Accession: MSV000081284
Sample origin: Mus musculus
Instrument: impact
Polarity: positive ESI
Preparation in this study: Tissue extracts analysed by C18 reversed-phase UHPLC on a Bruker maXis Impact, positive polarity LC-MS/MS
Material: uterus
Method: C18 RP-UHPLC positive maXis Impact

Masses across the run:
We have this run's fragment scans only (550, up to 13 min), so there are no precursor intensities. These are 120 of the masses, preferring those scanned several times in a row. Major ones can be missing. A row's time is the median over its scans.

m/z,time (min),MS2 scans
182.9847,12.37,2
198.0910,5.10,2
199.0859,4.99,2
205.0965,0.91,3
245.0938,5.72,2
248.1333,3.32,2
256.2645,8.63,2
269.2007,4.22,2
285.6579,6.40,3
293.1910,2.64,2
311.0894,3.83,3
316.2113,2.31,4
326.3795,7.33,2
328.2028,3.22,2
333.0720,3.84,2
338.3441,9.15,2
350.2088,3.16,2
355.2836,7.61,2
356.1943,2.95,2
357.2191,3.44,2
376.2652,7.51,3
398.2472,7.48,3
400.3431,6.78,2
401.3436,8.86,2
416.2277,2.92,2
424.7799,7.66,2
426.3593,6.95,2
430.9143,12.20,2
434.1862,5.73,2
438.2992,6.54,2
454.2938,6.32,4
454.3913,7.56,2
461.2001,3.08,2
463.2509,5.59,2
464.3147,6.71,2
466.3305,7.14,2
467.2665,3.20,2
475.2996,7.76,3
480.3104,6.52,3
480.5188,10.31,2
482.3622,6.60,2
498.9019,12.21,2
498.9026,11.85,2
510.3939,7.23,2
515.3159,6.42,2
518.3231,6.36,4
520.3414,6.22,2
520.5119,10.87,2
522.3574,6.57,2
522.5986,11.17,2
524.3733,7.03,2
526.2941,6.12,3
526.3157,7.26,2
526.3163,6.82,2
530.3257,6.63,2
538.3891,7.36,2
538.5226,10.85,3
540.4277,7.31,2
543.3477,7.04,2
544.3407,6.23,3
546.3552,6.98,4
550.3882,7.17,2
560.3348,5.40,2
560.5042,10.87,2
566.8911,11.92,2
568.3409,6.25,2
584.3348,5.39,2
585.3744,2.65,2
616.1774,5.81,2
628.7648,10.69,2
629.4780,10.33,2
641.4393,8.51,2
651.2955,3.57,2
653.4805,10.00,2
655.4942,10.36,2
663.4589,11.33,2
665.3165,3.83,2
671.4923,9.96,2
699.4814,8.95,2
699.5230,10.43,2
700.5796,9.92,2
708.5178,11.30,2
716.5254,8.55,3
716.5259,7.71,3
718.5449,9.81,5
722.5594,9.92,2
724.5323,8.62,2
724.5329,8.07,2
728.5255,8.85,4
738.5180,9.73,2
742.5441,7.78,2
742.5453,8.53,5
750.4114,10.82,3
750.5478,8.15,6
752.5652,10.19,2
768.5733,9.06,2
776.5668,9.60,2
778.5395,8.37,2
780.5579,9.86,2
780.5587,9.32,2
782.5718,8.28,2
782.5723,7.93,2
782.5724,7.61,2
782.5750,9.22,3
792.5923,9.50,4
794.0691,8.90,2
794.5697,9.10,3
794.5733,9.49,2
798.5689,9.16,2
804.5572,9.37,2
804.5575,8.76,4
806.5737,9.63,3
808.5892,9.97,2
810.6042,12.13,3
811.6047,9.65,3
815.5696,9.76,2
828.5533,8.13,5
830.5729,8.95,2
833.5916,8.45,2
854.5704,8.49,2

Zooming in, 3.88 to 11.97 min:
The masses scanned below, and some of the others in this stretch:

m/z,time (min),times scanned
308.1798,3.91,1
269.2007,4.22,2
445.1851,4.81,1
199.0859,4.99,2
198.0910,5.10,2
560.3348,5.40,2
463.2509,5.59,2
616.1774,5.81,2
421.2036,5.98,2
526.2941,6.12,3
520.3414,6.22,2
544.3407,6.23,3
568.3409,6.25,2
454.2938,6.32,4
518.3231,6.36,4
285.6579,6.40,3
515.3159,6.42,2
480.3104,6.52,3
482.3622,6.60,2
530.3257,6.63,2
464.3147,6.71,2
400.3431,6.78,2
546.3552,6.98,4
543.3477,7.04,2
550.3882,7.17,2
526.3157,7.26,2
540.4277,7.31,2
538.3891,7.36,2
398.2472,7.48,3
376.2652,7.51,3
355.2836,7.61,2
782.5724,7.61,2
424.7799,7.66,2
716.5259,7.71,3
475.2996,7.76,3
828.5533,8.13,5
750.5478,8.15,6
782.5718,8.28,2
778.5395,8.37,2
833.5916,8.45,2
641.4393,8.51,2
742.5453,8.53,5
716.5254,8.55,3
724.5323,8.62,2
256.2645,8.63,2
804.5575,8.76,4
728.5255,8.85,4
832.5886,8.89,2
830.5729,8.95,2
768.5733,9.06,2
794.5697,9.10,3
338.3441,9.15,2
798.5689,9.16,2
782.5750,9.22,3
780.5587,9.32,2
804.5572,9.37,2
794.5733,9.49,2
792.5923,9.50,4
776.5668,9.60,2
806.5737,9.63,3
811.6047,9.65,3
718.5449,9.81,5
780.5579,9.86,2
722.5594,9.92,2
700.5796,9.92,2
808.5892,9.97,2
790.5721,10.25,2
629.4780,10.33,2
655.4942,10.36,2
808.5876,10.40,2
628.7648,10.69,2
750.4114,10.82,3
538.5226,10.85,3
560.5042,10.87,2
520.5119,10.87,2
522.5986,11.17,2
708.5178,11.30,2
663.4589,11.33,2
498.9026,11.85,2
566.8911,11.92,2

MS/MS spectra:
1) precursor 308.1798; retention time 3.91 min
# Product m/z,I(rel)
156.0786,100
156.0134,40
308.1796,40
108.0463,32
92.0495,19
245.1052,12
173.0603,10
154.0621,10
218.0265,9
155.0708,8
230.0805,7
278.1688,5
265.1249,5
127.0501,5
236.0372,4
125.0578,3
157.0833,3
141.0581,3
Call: By mass alone: 92.0495 C6H6N+. No formula scored well. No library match.

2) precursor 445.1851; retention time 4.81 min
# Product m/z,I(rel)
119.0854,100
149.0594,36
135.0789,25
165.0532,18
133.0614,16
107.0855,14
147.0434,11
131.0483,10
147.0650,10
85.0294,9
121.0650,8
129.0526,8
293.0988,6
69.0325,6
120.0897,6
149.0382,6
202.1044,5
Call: Likely formula C24H28O8 ([M+H]+, ion C24H29O8+).
Peak assignments:
69.0325: C4H5O+
85.0294: C4H5O2+
107.0855: C8H11+
119.0854: C9H11+
121.0650: C8H9O+
131.0483: C9H7O+
147.0434: C9H7O2+
147.0650: C6H11O4+
149.0594: C9H9O2+

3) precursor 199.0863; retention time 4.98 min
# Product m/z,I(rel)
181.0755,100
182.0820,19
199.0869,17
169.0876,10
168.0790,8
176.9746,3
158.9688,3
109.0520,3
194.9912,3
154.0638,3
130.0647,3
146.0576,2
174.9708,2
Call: Tentative composition C12H11N2O+. This scan alone may not settle the call.
Ranked candidates for C12H10N2O [M+H]+:
10% 4-Nitrosodiphenylamine, O=Nc1ccc(Nc2ccccc2)cc1
90% none of these
Peak assignments:
181.0755: C12H9N2+
199.0869: C12H11N2O+ (precursor)

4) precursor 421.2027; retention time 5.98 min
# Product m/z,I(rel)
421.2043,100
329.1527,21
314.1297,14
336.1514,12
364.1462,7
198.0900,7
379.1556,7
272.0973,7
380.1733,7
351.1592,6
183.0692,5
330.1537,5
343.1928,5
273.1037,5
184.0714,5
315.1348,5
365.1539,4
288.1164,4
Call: Neutral losses: C3H6 to 379.1556. No formula scored well. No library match.

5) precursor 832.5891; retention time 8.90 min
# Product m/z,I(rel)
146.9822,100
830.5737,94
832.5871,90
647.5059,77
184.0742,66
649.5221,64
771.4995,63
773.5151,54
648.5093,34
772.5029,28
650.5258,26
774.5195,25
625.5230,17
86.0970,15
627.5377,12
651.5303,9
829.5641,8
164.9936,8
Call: Composition C48H83NO8P+; not identified further. Class: Glycerophospholipids. This scan alone may not settle the call.
Peak assignments:
86.0970: C5H12N+
164.9936: C4H6O5P+
773.5151: C45H74O8P+
832.5871: C48H83NO8P+ (precursor)

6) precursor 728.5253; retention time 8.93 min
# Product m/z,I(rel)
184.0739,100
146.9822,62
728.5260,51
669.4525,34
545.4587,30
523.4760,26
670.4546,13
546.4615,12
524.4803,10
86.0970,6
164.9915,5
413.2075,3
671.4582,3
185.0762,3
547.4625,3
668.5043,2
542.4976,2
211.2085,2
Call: Neutral losses: C3H9N to 669.4525. By mass alone: 86.0970 C5H12N+. No formula scored well. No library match.

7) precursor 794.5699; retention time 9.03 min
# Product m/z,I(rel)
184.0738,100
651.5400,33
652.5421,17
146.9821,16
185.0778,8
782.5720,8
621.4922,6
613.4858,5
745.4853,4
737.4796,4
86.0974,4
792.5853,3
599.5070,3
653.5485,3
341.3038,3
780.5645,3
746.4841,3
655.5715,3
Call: Likely formula C45H80NO8P ([M+H]+, ion C45H81NO8P+). This scan alone may not settle the call.
Peak assignments:
86.0974: C5H12N+
652.5421: C39H75NO4P+

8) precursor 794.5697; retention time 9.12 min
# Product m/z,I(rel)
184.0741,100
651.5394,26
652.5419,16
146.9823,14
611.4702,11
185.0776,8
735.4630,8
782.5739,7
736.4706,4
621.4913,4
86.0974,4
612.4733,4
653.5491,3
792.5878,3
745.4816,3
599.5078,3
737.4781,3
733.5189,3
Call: Likely formula C45H80NO8P ([M+H]+, ion C45H81NO8P+). This scan alone may not settle the call.
Peak assignments:
652.5419: C39H75NO4P+

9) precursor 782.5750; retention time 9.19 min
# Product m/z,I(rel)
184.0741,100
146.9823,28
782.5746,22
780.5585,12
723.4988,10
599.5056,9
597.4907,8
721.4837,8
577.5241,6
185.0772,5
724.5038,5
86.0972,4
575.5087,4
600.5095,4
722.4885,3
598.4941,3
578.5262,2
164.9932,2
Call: Tentative composition C44H81NO8P+. Class: Glycerophospholipids.
Peak assignments:
86.0972: C5H12N+
723.4988: C41H72O8P+
782.5746: C44H81NO8P+ (precursor)

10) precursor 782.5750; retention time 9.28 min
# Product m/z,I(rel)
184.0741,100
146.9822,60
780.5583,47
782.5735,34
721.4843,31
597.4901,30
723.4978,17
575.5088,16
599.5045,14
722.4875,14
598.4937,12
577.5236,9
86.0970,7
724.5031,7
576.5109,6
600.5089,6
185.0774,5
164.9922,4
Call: Tentative composition C42H82NNaO8P+. Class: Glycerophospholipids.
Peak assignments:
86.0970: C5H12N+
146.9822: C2H5NaO4P+
164.9922: C2H7NaO5P+
597.4901: C39H65O4+
723.4978: C39H73NaO8P+
782.5735: C42H82NNaO8P+ (precursor)

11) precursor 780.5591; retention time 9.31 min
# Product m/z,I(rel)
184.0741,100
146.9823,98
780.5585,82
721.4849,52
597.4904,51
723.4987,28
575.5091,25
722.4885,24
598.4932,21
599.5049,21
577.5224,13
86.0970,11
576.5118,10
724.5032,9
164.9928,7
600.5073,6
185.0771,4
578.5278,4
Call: Neutral losses: C3H9N to 721.4849. By mass alone: 86.0970 C5H12N+. No formula scored well. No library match.

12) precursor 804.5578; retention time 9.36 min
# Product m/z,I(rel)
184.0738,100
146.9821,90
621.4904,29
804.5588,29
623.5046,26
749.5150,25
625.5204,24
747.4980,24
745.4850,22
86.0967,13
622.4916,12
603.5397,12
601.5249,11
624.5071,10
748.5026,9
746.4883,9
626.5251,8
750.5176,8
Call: Likely the lipid PC 38:7 (C46H78NO8P, [M+H]+). This scan alone may not settle the call.
Peak assignments:
86.0967: C5H12N+
804.5588: C46H79NO8P+ (precursor)

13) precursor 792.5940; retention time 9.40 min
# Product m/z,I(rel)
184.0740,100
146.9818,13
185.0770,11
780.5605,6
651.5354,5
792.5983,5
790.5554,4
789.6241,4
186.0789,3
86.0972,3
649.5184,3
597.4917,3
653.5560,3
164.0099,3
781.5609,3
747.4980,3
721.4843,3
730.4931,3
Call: Likely formula C46H84NO8P ([M+H-H2O]+, ion C46H83NO7P+).

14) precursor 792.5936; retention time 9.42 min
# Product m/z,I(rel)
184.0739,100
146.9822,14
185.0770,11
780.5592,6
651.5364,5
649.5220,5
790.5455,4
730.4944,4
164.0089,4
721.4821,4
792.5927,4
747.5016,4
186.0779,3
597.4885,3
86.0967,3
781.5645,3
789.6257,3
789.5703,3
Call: Likely formula C46H84NO8P ([M+H-H2O]+, ion C46H83NO7P+). Class: Glycerophospholipids.
Peak assignments:
649.5220: C43H69O4+
651.5364: C43H71O4+
792.5927: C46H83NO7P+ (precursor)

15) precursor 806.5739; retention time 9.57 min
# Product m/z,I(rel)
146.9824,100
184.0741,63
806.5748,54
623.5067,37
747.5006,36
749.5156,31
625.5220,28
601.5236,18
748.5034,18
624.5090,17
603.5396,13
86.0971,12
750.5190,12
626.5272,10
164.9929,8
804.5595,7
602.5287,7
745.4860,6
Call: Composition C46H81NO8P+; not identified further. Class: Glycerophospholipids.
Peak assignments:
86.0971: C5H12N+
806.5748: C46H81NO8P+ (precursor)

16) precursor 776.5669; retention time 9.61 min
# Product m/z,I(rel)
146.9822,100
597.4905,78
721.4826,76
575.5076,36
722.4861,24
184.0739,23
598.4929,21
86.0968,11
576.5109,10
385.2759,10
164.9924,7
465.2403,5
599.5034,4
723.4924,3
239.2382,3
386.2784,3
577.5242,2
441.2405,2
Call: Tentative composition C45H79NO7P+. Much of the strong signal is not assigned to this ion.

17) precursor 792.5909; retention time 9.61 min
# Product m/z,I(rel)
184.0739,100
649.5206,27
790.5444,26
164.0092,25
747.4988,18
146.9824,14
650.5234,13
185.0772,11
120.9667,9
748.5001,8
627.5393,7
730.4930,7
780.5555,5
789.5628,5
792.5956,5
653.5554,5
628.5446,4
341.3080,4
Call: Likely formula C46H82NO7P ([M+H]+, ion C46H83NO7P+). Class: Glycerophospholipids. This scan alone may not settle the call.

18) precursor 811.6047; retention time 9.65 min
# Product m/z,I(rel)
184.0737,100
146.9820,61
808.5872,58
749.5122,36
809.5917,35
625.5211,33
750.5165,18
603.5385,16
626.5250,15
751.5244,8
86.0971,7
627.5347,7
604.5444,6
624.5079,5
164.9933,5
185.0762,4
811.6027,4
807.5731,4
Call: Tentative composition C46H85NO8P+. What was isolated is the M+1 isotope of that ion.

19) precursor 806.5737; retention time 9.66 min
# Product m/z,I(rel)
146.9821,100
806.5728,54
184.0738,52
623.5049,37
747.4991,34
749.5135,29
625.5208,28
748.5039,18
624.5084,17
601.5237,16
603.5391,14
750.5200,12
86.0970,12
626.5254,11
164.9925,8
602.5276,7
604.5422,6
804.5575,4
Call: Composition C46H81NO8P+; not identified further. Class: Glycerophospholipids.
Peak assignments:
86.0970: C5H12N+
623.5049: C41H67O4+
625.5208: C41H69O4+
747.4991: C43H72O8P+
748.5039: C43H73O8P+•
749.5135: C43H74O8P+
806.5728: C46H81NO8P+ (precursor)

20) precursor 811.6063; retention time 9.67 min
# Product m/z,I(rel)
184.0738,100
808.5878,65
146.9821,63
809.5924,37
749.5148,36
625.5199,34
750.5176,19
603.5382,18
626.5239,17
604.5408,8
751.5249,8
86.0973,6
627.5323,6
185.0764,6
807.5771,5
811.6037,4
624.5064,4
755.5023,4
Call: Tentative composition C46H85NO8P+. What was isolated is the M+1 isotope of that ion.

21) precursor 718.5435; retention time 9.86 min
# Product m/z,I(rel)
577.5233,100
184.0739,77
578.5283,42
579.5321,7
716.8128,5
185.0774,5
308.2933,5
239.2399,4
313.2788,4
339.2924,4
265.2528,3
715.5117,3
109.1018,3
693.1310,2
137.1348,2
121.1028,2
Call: Composition C39H77NO8P+; not identified further. Class: Glycerophospholipids.
Peak assignments:
308.2933: C20H38NO+

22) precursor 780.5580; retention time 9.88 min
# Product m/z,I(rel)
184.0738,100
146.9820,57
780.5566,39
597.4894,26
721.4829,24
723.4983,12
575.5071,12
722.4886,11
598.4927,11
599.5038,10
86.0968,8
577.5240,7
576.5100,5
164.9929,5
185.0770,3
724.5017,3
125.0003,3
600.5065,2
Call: Tentative composition C42H80NNaO8P+. Class: Glycerophospholipids.
Peak assignments:
86.0968: C5H12N+
146.9820: C2H5NaO4P+
164.9929: C2H7NaO5P+
597.4894: C39H65O4+
780.5566: C42H80NNaO8P+ (precursor)

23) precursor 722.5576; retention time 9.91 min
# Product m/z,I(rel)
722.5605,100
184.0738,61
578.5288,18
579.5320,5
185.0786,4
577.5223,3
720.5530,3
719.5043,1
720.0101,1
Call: Ranked ion formulas (unconfirmed): C40H77NNaO8+, score 0.13. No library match.

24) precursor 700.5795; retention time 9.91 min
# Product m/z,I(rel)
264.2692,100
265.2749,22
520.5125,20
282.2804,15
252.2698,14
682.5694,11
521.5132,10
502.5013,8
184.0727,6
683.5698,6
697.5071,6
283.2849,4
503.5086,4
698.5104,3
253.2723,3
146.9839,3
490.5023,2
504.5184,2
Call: A weak lead: HexCer 34:1;O2, C40H77NO8, [M+H]+.
Peak assignments:
252.2698: C17H34N+
264.2692: C18H34N+
282.2804: C18H36NO+
502.5013: C34H64NO+

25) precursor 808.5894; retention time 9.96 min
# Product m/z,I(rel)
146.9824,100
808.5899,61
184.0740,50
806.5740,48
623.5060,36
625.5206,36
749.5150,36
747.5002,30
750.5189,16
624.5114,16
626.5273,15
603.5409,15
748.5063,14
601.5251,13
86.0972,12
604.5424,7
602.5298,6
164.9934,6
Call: Neutral losses: C3H9N to 749.5150. By mass alone: 86.0972 C5H12N+. No formula scored well. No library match.

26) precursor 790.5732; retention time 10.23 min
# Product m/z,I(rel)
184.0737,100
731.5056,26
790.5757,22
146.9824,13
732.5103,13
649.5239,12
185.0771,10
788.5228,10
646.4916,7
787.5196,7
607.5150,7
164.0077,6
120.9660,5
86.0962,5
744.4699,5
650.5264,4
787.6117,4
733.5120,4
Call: Tentative composition C44H82NNaO7P+. Class: Glycerophospholipids.
Peak assignments:
86.0962: C5H12N+
146.9824: C2H5NaO4P+
164.0077: C2H8NNaO4P+
732.5103: C41H74NaO7P+•
790.5757: C44H82NNaO7P+ (precursor)

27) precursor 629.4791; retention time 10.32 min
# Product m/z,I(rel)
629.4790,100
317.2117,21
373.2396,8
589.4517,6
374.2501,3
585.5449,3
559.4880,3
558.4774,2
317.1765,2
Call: Tentative composition C37H66NaO6+. This scan alone may not settle the call.

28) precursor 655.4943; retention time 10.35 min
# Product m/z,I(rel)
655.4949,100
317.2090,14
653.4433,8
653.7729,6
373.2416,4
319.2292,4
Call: Tentative composition C39H68NaO6+. This scan alone may not settle the call.

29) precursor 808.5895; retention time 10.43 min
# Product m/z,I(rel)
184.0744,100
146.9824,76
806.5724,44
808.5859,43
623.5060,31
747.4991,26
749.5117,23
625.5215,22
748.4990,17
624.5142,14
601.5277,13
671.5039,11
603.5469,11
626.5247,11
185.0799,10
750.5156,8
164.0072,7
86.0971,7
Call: Neutral losses: C3H9N to 749.5117. By mass alone: 86.0971 C5H12N+. No formula scored well. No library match.

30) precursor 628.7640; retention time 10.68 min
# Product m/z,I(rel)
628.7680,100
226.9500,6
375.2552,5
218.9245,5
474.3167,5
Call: Reads as inorganic or metal-containing ion. This scan alone may not settle the call.

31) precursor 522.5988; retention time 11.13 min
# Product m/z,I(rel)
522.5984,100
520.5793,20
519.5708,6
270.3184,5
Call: Composition C36H76N+; not identified further.

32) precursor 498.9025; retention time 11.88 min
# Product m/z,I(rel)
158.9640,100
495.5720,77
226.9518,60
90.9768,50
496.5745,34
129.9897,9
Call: Reads as salt cluster ion.

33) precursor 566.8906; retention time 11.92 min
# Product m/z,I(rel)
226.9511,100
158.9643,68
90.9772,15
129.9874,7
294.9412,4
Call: Reads as salt cluster ion.

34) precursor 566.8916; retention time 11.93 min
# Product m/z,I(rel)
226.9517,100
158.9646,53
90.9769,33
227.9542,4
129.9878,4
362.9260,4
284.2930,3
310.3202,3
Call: Reads as salt cluster ion.

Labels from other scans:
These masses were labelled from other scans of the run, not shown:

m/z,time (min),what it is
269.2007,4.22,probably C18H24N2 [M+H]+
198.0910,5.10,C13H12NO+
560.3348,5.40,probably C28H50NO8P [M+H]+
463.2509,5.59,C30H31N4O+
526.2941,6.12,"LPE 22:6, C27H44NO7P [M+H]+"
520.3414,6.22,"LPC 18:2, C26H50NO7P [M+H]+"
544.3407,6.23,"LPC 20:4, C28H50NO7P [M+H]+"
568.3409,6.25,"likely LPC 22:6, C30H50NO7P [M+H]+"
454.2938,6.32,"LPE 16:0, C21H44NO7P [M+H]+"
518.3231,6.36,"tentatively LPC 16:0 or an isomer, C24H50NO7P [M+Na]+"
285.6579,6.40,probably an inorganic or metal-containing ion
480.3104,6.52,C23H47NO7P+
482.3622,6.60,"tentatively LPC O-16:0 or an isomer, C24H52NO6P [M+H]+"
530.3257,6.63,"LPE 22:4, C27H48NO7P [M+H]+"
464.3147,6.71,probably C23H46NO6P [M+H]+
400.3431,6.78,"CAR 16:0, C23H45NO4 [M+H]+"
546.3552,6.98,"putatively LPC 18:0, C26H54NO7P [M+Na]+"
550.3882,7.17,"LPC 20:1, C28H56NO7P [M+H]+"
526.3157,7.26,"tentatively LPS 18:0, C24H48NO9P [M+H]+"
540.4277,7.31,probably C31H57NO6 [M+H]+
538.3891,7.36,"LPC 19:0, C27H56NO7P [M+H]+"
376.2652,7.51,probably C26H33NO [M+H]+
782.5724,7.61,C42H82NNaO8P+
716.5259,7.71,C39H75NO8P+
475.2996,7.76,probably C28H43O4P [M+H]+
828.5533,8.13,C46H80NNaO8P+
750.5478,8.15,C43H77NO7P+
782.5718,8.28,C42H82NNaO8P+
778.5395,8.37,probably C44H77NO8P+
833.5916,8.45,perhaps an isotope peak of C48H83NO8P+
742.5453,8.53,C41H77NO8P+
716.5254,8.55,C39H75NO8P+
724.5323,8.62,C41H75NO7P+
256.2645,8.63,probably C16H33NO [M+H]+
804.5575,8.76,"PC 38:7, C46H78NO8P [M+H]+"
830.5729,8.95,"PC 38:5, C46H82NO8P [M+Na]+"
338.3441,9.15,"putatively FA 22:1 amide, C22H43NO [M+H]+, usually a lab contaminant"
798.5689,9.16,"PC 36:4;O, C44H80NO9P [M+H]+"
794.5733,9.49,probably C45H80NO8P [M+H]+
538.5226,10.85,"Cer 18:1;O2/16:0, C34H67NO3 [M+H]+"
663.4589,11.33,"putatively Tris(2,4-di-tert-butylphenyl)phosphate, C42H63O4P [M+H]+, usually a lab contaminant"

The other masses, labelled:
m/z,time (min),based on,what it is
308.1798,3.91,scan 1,unlabelled
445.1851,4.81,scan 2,probably C24H28O8 [M+H]+
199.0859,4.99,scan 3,tentatively C12H11N2O+
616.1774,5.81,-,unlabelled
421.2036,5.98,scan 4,unlabelled
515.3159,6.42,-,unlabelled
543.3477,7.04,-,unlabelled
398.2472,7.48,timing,probably [M+Na]+ of the molecule that gives 376.2652 (C26H33NO)
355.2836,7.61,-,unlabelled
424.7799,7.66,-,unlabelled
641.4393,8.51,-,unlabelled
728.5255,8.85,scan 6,unlabelled
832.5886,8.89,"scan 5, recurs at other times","probably C48H83NO8P+ (perhaps background, or a peak's tail)"
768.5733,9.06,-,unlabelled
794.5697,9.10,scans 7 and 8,probably C45H80NO8P [M+H]+
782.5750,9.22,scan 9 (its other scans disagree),tentatively C44H81NO8P+
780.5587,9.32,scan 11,unlabelled
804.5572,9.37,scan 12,"likely PC 38:7, C46H78NO8P [M+H]+"
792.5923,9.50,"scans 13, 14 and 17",probably C46H84NO8P [M+H-H2O]+
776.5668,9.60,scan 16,tentatively C45H79NO7P+ (the spectrum may be mixed)
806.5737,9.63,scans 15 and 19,C46H81NO8P+
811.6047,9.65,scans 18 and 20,perhaps an isotope peak of C46H85NO8P+
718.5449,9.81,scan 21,C39H77NO8P+
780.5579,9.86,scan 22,tentatively C42H80NNaO8P+
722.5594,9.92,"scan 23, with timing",probably [M+Na]+ of the molecule that gives 700.5796 (tentatively HexCer 34:1;O2)
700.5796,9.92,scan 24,"tentatively HexCer 34:1;O2, C40H77NO8 [M+H]+"
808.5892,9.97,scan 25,unlabelled
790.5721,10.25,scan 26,tentatively C44H82NNaO7P+
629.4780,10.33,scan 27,tentatively C37H66NaO6+
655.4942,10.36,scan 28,tentatively C39H68NaO6+
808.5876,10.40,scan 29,unlabelled
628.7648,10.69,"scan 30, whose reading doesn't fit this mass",unlabelled
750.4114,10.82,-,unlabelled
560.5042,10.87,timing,probably [M+Na]+ of the molecule that gives 538.5226 (Cer 18:1;O2/16:0)
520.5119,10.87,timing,probably [M+H-H2O]+ of the molecule that gives 538.5226 (Cer 18:1;O2/16:0)
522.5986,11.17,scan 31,probably C36H76N+
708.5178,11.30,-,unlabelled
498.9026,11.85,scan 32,probably a salt cluster ion
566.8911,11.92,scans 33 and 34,probably a salt cluster ion

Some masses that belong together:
- At 7.51 min, 2 masses probably come from one molecule, C26H33NO: 376.2652 [M+H]+ and 398.2472 [M+Na]+.
- At 9.92 min, 2 masses probably come from one molecule, tentatively HexCer 34:1;O2 (C40H77NO8): 700.5796 [M+H]+ and 722.5594 [M+Na]+.
- At 10.85 min, 3 masses probably come from one molecule, Cer 18:1;O2/16:0 (C34H67NO3): 538.5226 [M+H]+, 560.5042 [M+Na]+ and 520.5119 [M+H-H2O]+.